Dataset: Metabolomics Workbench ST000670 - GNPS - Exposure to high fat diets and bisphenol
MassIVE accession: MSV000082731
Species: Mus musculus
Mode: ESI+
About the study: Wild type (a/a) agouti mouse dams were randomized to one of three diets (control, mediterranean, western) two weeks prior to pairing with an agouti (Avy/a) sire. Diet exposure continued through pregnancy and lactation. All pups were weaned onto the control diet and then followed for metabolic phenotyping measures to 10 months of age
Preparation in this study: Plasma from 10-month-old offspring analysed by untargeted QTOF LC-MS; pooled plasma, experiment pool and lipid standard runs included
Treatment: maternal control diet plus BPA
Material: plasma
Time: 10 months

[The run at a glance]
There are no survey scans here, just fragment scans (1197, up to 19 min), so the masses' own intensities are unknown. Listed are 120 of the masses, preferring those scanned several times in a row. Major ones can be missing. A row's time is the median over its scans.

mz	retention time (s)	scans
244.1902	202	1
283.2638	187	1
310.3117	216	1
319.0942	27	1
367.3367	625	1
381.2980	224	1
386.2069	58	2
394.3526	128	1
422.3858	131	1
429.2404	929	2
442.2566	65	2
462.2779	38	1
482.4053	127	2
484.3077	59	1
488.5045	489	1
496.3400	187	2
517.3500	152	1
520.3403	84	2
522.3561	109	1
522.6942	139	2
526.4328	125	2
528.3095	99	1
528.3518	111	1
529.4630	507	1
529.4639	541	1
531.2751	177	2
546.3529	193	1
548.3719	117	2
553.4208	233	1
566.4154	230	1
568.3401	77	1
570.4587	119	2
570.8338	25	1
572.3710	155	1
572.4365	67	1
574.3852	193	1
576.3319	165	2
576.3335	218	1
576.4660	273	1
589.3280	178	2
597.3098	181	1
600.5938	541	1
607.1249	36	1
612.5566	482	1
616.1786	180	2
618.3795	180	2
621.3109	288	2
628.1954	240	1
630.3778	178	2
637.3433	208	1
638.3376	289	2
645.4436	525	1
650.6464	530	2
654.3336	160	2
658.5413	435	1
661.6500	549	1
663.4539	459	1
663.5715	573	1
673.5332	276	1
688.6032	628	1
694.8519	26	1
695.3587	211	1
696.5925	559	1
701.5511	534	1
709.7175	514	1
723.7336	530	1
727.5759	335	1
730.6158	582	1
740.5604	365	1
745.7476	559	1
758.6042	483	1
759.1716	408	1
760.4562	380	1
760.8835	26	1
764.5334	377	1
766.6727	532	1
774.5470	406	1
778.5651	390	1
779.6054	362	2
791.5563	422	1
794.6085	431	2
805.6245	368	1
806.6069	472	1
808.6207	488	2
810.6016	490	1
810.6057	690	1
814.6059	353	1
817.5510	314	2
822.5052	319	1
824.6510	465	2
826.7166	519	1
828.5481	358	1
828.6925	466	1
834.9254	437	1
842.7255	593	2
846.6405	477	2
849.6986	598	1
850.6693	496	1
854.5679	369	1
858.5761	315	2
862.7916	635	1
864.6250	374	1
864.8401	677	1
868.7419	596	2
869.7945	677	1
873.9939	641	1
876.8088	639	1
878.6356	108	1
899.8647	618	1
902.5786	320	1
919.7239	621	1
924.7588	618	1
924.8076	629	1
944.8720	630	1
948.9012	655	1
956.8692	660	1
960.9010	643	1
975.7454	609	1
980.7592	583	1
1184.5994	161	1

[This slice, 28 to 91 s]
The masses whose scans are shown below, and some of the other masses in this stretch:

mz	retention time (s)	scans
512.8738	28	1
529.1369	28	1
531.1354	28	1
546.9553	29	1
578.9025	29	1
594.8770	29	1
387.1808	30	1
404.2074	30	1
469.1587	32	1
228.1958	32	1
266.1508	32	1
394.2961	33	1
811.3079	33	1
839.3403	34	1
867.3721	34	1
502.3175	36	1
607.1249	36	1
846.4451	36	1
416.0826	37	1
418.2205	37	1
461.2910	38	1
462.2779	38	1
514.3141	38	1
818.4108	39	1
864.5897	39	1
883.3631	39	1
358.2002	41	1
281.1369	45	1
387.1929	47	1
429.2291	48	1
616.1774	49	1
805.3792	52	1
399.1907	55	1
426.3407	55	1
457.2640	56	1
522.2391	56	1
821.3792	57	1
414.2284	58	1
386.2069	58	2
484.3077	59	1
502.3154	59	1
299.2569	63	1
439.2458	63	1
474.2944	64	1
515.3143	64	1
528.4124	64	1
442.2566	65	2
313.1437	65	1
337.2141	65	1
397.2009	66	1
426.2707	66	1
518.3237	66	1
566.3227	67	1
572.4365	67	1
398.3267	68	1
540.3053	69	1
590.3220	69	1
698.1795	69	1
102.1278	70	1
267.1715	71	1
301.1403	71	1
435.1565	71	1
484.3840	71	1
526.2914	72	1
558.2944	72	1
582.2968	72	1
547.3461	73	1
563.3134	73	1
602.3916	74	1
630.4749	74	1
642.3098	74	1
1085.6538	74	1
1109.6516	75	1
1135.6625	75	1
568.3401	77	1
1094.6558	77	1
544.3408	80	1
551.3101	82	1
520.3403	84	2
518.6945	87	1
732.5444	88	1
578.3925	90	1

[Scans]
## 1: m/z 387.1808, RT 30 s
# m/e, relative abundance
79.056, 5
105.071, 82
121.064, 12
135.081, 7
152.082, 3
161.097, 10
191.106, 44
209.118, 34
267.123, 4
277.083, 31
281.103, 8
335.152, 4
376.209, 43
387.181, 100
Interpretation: Ion C22H27O6+, likely [M+H]+ of C22H26O6; structure open.
Annotated peaks: 387.181: C22H27O6+ (precursor); 281.103: C14H17O6+ (loss of C8H10); 267.123: C14H19O5+ (loss of C8H8O); 209.118: C12H17O3+ (loss of C10H10O3); 191.106: C12H15O2+ (loss of C10H12O4); 161.097: C11H13O+; 135.081: C9H11O+; 121.064: C8H9O+; 105.071: C8H9+
Chance of each structure for C22H26O6 [M+H]+: Cc1ccc(C2OC3COC(c4ccc(C)cc4)OC3C(C(O)CO)O2)cc1 0.28; Cc1ccccc1C1(C)OC2COC(c3ccccc3)OC2C(C(O)CO)O1 0.07; Cc1ccc(C2OCC(C(O)C(O)C3COC(c4ccc(C)cc4)O3)O2)cc1 0.04; Cc1ccccc1C1OC2COC(c3ccccc3C)OC2C(C(O)CO)O1 0.04; something else 0.57

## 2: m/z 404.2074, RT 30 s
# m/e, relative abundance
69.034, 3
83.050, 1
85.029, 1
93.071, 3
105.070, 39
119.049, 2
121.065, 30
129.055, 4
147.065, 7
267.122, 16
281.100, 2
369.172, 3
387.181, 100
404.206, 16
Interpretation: Comes out with scan 1, and the two masses fit one molecule, C22H26O6, as [M+H]+ there and [M+NH4]+ here. That would make the ion C22H30NO6+.
Annotated peaks: 404.206: C22H30NO6+ (precursor); 387.181: C22H27O6+ (loss of NH3); 267.122: C14H19O5+ (loss of C8H11NO); 147.065: C6H11O4+; 129.055: C6H9O3+; 121.065: C8H9O+; 105.070: C8H9+
Chance of each structure for C22H26O6 [M+NH4]+: Cc1ccc(C2OC3COC(c4ccc(C)cc4)OC3C(C(O)CO)O2)cc1 0.47; Cc1cccc(C2OC3COC(c4cccc(C)c4)OC3C(C(O)CO)O2)c1 0.06; Cc1ccccc1C1OC2COC(c3ccccc3C)OC2C(C(O)CO)O1 0.05; Cc1ccc(C2OCC(C3OC(c4ccc(C)cc4)OC3C(O)CO)O2)cc1 0.04; something else 0.38

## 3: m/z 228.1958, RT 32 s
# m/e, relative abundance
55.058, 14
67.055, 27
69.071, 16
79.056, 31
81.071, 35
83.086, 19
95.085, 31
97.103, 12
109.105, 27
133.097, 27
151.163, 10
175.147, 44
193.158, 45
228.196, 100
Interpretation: Precursor ion composition C13H26NO2+; no structure assigned.
Annotated peaks: 228.196: C13H26NO2+ (precursor); 193.158: C13H21O+ (loss of H2O + NH3); 175.147: C13H19+ (loss of 2 H2O + NH3); 95.085: C7H11+ (loss of C6H15NO2); 83.086: C6H11+ (loss of C7H15NO2); 81.071: C6H9+ (loss of C7H17NO2); 69.071: C5H9+ (loss of C8H17NO2); 67.055: C5H7+ (loss of C8H19NO2)

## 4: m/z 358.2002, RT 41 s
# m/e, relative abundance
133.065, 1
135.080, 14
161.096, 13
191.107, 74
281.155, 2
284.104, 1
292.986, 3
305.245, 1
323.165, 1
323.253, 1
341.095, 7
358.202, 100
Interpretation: Neutral formula C21H24O4 ([M+NH4]+); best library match Bisphenol A diglycidyl ether, SMILES CC(C)(c1ccc(OCC2CO2)cc1)c1ccc(OCC2CO2)cc1. Compound class: Benzene and substituted derivatives.
Annotated peaks: 358.202: C21H28NO4+ (precursor); 281.155: C19H21O2+ (loss of C2H7NO2); 191.107: C12H15O2+ (*C(C)(C)c1ccc(OCC2CO2)cc1); 161.096: C11H13O+ (loss of C10H15NO3); 135.080: C9H11O+; 133.065: C9H9O+

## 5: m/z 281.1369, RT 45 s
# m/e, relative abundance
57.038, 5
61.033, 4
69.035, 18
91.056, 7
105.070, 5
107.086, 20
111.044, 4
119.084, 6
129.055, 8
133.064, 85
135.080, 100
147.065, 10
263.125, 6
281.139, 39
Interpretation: Composition C15H21O5+; not identified further.
Annotated peaks: 281.139: C15H21O5+ (precursor); 147.065: C6H11O4+ (loss of C9H10O); 135.080: C9H11O+ (loss of C6H10O4); 133.064: C9H9O+ (loss of C6H12O4); 129.055: C6H9O3+ (loss of C9H12O2); 107.086: C8H11+ (loss of C7H10O5); 105.070: C8H9+ (loss of C7H12O5); 91.056: C7H7+ (loss of C8H14O5); 69.035: C4H5O+

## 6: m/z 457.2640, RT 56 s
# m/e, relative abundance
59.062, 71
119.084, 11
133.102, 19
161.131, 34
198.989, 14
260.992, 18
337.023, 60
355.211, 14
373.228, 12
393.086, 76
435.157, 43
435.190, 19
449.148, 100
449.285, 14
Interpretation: Small ions: 133.102 C10H13+.

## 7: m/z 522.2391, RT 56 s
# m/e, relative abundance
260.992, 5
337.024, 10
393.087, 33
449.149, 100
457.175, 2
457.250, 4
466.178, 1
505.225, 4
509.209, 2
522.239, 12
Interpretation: Candidate ion formulas, none certain: C23H40NO10S+ 0.17.

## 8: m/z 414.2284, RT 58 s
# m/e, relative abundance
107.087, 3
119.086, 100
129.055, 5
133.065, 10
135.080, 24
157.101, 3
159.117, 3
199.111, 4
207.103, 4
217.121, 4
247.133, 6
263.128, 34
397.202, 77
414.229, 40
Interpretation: Composition C24H32NO5+; not identified further.
Annotated peaks: 414.229: C24H32NO5+ (precursor); 397.202: C24H29O5+ (loss of NH3); 263.128: C15H19O4+ (loss of C9H13NO); 247.133: C15H19O3+ (loss of C9H13NO2); 135.080: C9H11O+; 133.065: C9H9O+; 129.055: C6H9O3+; 119.086: C9H11+

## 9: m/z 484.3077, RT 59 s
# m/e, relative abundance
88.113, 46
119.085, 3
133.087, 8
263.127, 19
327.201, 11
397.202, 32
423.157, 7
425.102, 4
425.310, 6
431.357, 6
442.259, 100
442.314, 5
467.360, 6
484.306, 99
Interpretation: Ion formula probably C29H42NO5+. The call may need more than this one scan.
Annotated peaks: 484.306: C29H42NO5+ (precursor); 442.259: C26H36NO5+ (loss of C3H6); 397.202: C24H29O5+ (loss of C5H13N); 263.127: C15H19O4+; 88.113: C5H14N+

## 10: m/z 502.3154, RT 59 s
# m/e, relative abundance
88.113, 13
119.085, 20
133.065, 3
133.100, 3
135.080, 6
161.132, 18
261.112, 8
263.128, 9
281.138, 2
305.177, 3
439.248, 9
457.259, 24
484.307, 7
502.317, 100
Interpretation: Candidate ion formulas, none certain: C29H44NO6+ 0.81; C27H45NNaO6+ 0.17. Under C29H44NO6+: assigned ions: 484.307 C29H42NO5+, 457.259 C27H37O6+, 439.248 C27H35O5+, 305.177 C18H25O4+, 281.138 C15H21O5+, 263.128 C15H19O4+, 261.112 C15H17O4+, 161.132 C12H17+, 135.080 C9H11O+, 133.100 C10H13+, 133.065 C9H9O+, 119.085 C9H11+, 88.113 C5H14N+. Mass differences fit C2H7N to 457.259.

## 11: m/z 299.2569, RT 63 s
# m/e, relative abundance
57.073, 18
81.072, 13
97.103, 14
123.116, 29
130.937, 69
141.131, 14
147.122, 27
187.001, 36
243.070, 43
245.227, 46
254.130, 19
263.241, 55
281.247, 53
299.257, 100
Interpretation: Composition C18H35O3+; not identified further. A better scan would help confirm this. Much of the strong signal is not assigned to this ion.

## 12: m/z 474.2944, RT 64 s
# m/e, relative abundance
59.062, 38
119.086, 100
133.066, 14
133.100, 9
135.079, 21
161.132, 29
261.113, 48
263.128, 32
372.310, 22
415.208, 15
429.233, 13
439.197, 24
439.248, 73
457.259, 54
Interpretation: Mass differences fit C2H7N to 429.233. Small ions: 119.086 C9H11+.

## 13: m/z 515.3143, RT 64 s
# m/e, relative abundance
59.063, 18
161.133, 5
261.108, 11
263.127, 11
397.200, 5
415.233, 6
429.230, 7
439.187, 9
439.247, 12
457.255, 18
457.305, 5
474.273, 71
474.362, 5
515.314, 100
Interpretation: Small ions: 161.133 C12H17+.

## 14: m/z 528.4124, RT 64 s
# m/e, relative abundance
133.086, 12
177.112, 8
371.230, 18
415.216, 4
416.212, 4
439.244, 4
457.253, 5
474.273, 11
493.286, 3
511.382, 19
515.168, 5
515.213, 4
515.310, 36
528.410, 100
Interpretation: Ion formula probably C26H58NO9+.

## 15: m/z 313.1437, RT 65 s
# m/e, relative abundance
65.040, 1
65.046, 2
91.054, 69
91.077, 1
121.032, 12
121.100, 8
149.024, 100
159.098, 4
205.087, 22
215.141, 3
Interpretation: [M+H]+ of C19H20O4; probably Benzyl butyl phthalate, CCCCOC(=O)c1ccccc1C(=O)OCc1ccccc1 or a near isomer. Class: Benzene and substituted derivatives.
Annotated peaks: 205.087: C12H13O3+ (loss of C7H8O); 149.024: C8H5O3+ (loss of C11H16O); 121.100: C9H13+ (loss of C10H8O4); 91.054: C7H7+
Chance of each structure for C19H20O4 [M+H]+: Benzyl butyl phthalate, CCCCOC(=O)c1ccccc1C(=O)OCc1ccccc1 0.45; something else 0.55

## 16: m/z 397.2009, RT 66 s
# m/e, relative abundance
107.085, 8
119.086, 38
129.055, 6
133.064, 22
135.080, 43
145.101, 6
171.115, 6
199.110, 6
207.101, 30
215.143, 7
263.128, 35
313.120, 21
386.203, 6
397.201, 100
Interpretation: Ion formula probably C24H29O5+.
Annotated peaks: 397.201: C24H29O5+ (precursor); 313.120: C22H17O2+; 263.128: C15H19O4+ (loss of C9H10O); 215.143: C15H19O+ (loss of C9H10O4); 207.101: C12H15O3+ (loss of C12H14O2); 199.110: C14H15O+ (loss of C10H14O4); 145.101: C11H13+; 135.080: C9H11O+; 133.064: C9H9O+; 129.055: C6H9O3+; 119.086: C9H11+; 107.085: C8H11+
Chance of each structure for C24H30O6 [M+H-H2O]+: Dimethyldibenzylidene sorbitol, Cc1ccc(C2OC3COC(c4ccc(C)c(C)c4)OC3C(C(O)CO)O2)cc1C 0.10; Cc1cc(C)cc(C2OC3COC(c4cc(C)cc(C)c4)OC3C(C(O)CO)O2)c1 0.03; something else 0.87

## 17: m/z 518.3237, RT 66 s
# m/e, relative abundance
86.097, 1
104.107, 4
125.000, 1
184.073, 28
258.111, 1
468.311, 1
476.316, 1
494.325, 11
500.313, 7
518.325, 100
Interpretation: lysophosphatidylcholine; LPC 18:3; C26H48NO7P; [M+H]+. The chain is known only by its carbons and double bonds.
Annotated peaks: 518.325: C26H49NO7P+ (precursor); 500.313: C26H47NO6P+ (loss of H2O); 184.073: C5H15NO4P+; 125.000: C2H6O4P+; 104.107: C5H14NO+

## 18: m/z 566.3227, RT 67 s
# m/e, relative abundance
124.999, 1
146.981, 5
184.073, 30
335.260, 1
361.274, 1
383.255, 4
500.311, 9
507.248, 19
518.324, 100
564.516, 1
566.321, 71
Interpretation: Ion C28H50NNaO7P+, likely [M+Na]+ of C28H50NO7P; structure open. Class: Glycerophospholipids. A better scan would help confirm this.
Annotated peaks: 566.321: C28H50NNaO7P+ (precursor); 507.248: C25H41NaO7P+ (loss of C3H9N); 146.981: C2H5NaO4P+

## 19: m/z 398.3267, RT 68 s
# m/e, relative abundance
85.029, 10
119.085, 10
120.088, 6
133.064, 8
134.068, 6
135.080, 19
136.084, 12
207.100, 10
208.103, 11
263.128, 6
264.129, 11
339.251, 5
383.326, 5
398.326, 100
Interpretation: Lipid: CAR 16:1 (C23H43NO4, [M+H]+).
Annotated peaks: 398.326: C23H44NO4+ (precursor); 339.251: C20H35O4+ (loss of C3H9N); 207.100: C12H15O3+; 135.080: C9H11O+; 133.064: C9H9O+; 119.085: C9H11+; 85.029: C4H5O2+

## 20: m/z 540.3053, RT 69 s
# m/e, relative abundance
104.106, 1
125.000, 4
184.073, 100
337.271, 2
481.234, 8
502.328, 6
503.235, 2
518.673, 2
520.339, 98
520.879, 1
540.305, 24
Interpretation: Appears at about the same time as scan 17, and the two masses fit one molecule, C26H48NO7P, as [M+H]+ there and [M+Na]+ here. The ion is then C26H48NNaO7P+.
Annotated peaks: 540.305: C26H48NNaO7P+ (precursor); 481.234: C23H39NaO7P+ (loss of C3H9N)

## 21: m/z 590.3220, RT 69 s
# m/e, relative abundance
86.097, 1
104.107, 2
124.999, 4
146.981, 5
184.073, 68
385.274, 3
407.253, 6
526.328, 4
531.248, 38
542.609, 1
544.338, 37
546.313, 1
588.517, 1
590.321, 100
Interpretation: Ion formula probably C30H50NNaO7P+. Class: Glycerophospholipids.
Annotated peaks: 590.321: C30H50NNaO7P+ (precursor); 531.248: C27H41NaO7P+ (loss of C3H9N); 146.981: C2H5NaO4P+

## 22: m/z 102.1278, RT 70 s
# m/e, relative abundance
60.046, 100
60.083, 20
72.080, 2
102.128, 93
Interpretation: Ion formula probably C6H16N+.

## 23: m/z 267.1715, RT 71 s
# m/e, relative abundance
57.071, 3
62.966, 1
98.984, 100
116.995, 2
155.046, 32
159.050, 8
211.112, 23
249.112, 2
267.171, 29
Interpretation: Level 2: Tributyl phosphate | C12H27O4P | [M+H]+ | CCCCOP(=O)(OCCCC)OCCCC Alternative with the same formula: Triisobutyl phosphate (CC(C)COP(=O)(OCC(C)C)OCC(C)C). Belongs to Organic phosphoric acids and derivatives.
Annotated peaks: 267.171: C12H28O4P+ (precursor); 155.046: C4H12O4P+ (loss of C8H16); 98.984: H4O4P+ (loss of C12H24); 57.071: C4H9+

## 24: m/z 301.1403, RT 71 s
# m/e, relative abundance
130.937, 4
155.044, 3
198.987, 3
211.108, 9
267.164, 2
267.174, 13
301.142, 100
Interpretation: Ion formula probably C16H22NaO4+. May be an in-source fragment.

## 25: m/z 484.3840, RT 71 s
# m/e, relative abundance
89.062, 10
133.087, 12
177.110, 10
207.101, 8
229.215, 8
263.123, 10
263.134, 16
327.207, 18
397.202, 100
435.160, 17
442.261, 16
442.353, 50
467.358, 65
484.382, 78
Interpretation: Mass differences fit NH3 to 467.358.

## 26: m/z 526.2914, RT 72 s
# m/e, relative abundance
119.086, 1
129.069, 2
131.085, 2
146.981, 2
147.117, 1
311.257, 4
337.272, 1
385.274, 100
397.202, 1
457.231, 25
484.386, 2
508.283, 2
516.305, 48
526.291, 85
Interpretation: Composition C27H45NO7P+; not identified further. Class: Glycerophospholipids.
Annotated peaks: 526.291: C27H45NO7P+ (precursor); 457.231: C23H38O7P+ (loss of C4H7N); 385.274: C25H37O3+ (loss of C2H8NO4P); 311.257: C19H35O3+

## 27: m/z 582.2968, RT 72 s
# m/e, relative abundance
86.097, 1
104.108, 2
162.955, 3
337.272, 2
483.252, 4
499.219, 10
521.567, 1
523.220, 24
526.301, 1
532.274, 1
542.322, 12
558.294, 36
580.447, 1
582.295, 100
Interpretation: Ion formula probably C28H50KNO7P+. Another ion of the same compound would help confirm this.
Annotated peaks: 582.295: C28H50KNO7P+ (precursor); 542.322: C28H49NO7P+ (loss of HK); 523.220: C25H41KO7P+ (loss of C3H9N); 499.219: C23H41KO7P+ (loss of C5H9N); 337.272: C21H37O3+; 162.955: C2H5KO4P+; 104.108: C5H14NO+

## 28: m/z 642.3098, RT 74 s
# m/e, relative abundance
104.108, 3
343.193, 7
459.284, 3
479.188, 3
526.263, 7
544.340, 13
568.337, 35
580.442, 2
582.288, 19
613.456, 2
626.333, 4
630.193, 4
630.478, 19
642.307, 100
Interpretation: Ion formula probably C38H44NO8+. Another ion of the same compound would help confirm this.

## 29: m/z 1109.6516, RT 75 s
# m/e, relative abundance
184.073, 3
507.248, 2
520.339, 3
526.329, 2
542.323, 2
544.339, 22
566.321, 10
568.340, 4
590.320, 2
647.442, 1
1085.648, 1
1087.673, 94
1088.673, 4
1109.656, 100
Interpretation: Composition C56H100N2NaO14P2+; not identified further. Another ion of the same compound would help confirm this. Much of the strong signal is not assigned to this ion.

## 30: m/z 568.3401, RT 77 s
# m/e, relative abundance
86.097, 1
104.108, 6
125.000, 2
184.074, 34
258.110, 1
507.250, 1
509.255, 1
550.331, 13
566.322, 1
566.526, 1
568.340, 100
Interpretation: Lipid: LPC 22:6 (C30H50NO7P, [M+H]+).
Annotated peaks: 568.340: C30H51NO7P+ (precursor); 550.331: C30H49NO6P+ (loss of H2O); 184.074: C5H15NO4P+; 125.000: C2H6O4P+; 104.108: C5H14NO+

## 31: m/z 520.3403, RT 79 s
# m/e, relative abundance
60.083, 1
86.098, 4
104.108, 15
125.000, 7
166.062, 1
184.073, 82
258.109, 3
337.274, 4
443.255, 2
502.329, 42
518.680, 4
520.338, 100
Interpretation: Fragments are those of a lysophosphatidylcholine. Mass fits LPC 18:2, C26H50NO7P, as [M+H]+.
Annotated peaks: 520.338: C26H51NO7P+ (precursor); 502.329: C26H49NO6P+ (loss of H2O); 337.274: C21H37O3+ (loss of C5H14NO4P); 184.073: C5H15NO4P+; 125.000: C2H6O4P+; 104.108: C5H14NO+; 86.098: C5H12N+

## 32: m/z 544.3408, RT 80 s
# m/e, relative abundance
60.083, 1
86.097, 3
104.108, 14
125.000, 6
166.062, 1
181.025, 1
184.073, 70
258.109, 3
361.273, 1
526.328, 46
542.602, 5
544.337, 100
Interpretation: Level 3: LPC 20:4 | C28H50NO7P | [M+H]+.
Annotated peaks: 544.337: C28H51NO7P+ (precursor); 526.328: C28H49NO6P+ (loss of H2O); 184.073: C5H15NO4P+; 125.000: C2H6O4P+; 104.108: C5H14NO+; 86.097: C5H12N+

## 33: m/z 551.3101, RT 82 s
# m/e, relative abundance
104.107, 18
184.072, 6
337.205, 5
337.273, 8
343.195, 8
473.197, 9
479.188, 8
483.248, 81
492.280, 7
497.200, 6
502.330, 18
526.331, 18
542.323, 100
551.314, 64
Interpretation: Ion formula probably C30H48O7P+. Another ion of the same compound would help confirm this.

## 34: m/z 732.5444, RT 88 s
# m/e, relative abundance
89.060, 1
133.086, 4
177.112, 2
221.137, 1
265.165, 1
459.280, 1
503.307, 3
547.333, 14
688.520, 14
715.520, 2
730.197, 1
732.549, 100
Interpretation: Ion C36H78NO13+, likely [M+NH4]+ of C36H74O13; structure open. Class: Organooxygen compounds. A better scan would help confirm this.
Annotated peaks: 732.549: C36H78NO13+ (precursor); 715.520: C36H75O13+ (loss of NH3); 547.333: C24H51O13+ (loss of C12H27N); 503.307: C22H47O12+; 459.280: C20H43O11+; 265.165: C12H25O6+; 221.137: C10H21O5+; 177.112: C8H17O4+; 133.086: C6H13O3+; 89.060: C4H9O2+
Chance of each structure for C36H74O13 [M+NH4]+: CCCCCCCCCCCCOCCOCCOCCOCCOCCOCCOCCOCCOCCOCCOCCOCCO 0.28; CCCCCCCCCCC(C)OCCOCCOCCOCCOCCOCCOCCOCCOCCOCCOCCOCCO (in silico) 0.03; something else 0.69

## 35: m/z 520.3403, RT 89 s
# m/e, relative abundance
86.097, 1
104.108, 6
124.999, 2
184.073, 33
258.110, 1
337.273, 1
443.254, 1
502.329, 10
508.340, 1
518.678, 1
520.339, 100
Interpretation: [M+H]+ of LPC 18:2, C26H50NO7P (rule-based lipid annotation).
Annotated peaks: 520.339: C26H51NO7P+ (precursor); 502.329: C26H49NO6P+ (loss of H2O); 184.073: C5H15NO4P+; 124.999: C2H6O4P+; 104.108: C5H14NO+

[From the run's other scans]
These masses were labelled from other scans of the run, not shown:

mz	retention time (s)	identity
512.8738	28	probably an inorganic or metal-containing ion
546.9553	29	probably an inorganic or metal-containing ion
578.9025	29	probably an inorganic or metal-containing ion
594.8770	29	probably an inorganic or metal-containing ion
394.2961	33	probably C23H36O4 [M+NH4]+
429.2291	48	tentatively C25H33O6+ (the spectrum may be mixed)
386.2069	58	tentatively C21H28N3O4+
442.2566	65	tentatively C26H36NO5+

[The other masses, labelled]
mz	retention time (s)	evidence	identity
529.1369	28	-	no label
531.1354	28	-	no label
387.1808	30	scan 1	probably C22H26O6 [M+H]+
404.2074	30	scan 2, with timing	probably [M+NH4]+ of the molecule that gives 387.1808 (C22H26O6)
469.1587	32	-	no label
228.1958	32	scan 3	C13H26NO2+
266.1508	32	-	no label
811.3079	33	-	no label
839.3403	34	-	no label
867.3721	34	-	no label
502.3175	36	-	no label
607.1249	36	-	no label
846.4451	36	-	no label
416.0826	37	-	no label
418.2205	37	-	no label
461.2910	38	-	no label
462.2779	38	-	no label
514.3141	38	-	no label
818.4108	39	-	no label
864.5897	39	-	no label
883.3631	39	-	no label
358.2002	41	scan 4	putatively Bisphenol A diglycidyl ether, C21H24O4 [M+NH4]+, usually a lab contaminant
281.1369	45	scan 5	C15H21O5+
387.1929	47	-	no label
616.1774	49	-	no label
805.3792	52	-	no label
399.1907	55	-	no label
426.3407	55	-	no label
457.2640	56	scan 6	no label
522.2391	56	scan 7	no label
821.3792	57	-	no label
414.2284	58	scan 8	C24H32NO5+
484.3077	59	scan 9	tentatively C29H42NO5+
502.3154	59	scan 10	no label
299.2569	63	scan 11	probably C18H35O3+ (the spectrum may be mixed)
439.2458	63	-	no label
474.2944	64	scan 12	no label
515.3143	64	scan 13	no label
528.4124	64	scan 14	tentatively C26H58NO9+
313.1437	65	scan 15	likely Benzyl butyl phthalate or an isomer, C19H20O4 [M+H]+, usually a lab contaminant
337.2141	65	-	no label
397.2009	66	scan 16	tentatively C24H29O5+
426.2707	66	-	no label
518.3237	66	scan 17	LPC 18:3, C26H48NO7P [M+H]+
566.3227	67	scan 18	probably C28H50NO7P [M+Na]+
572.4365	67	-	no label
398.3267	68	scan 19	CAR 16:1, C23H43NO4 [M+H]+
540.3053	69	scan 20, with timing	probably [M+Na]+ of the molecule that gives 518.3237 (LPC 18:3)
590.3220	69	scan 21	tentatively C30H50NNaO7P+
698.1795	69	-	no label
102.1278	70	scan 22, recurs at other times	tentatively C6H16N+ (perhaps background, or a peak's tail)
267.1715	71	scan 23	putatively Tributyl phosphate or an isomer, C12H27O4P [M+H]+, usually a lab contaminant
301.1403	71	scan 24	tentatively C16H22NaO4+
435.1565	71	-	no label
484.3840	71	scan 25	no label
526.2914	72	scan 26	C27H45NO7P+
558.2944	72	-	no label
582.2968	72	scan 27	tentatively C28H50KNO7P+
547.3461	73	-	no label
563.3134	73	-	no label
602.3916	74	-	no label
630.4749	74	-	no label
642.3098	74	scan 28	tentatively C38H44NO8+
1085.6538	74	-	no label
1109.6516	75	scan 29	probably C56H100N2NaO14P2+ (the spectrum may be mixed)
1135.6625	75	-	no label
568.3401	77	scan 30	LPC 22:6, C30H50NO7P [M+H]+
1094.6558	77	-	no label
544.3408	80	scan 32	LPC 20:4, C28H50NO7P [M+H]+
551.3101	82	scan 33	tentatively C30H48O7P+
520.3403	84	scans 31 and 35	LPC 18:2, C26H50NO7P [M+H]+
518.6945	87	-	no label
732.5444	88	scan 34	probably C36H74O13 [M+NH4]+
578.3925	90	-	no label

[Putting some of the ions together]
- At 30 s, 2 masses probably come from one molecule, C22H26O6: 387.1808 [M+H]+ and 404.2074 [M+NH4]+.
- At 66 s, 2 masses probably come from one molecule, LPC 18:3 (C26H48NO7P): 518.3237 [M+H]+ and 540.3053 [M+Na]+.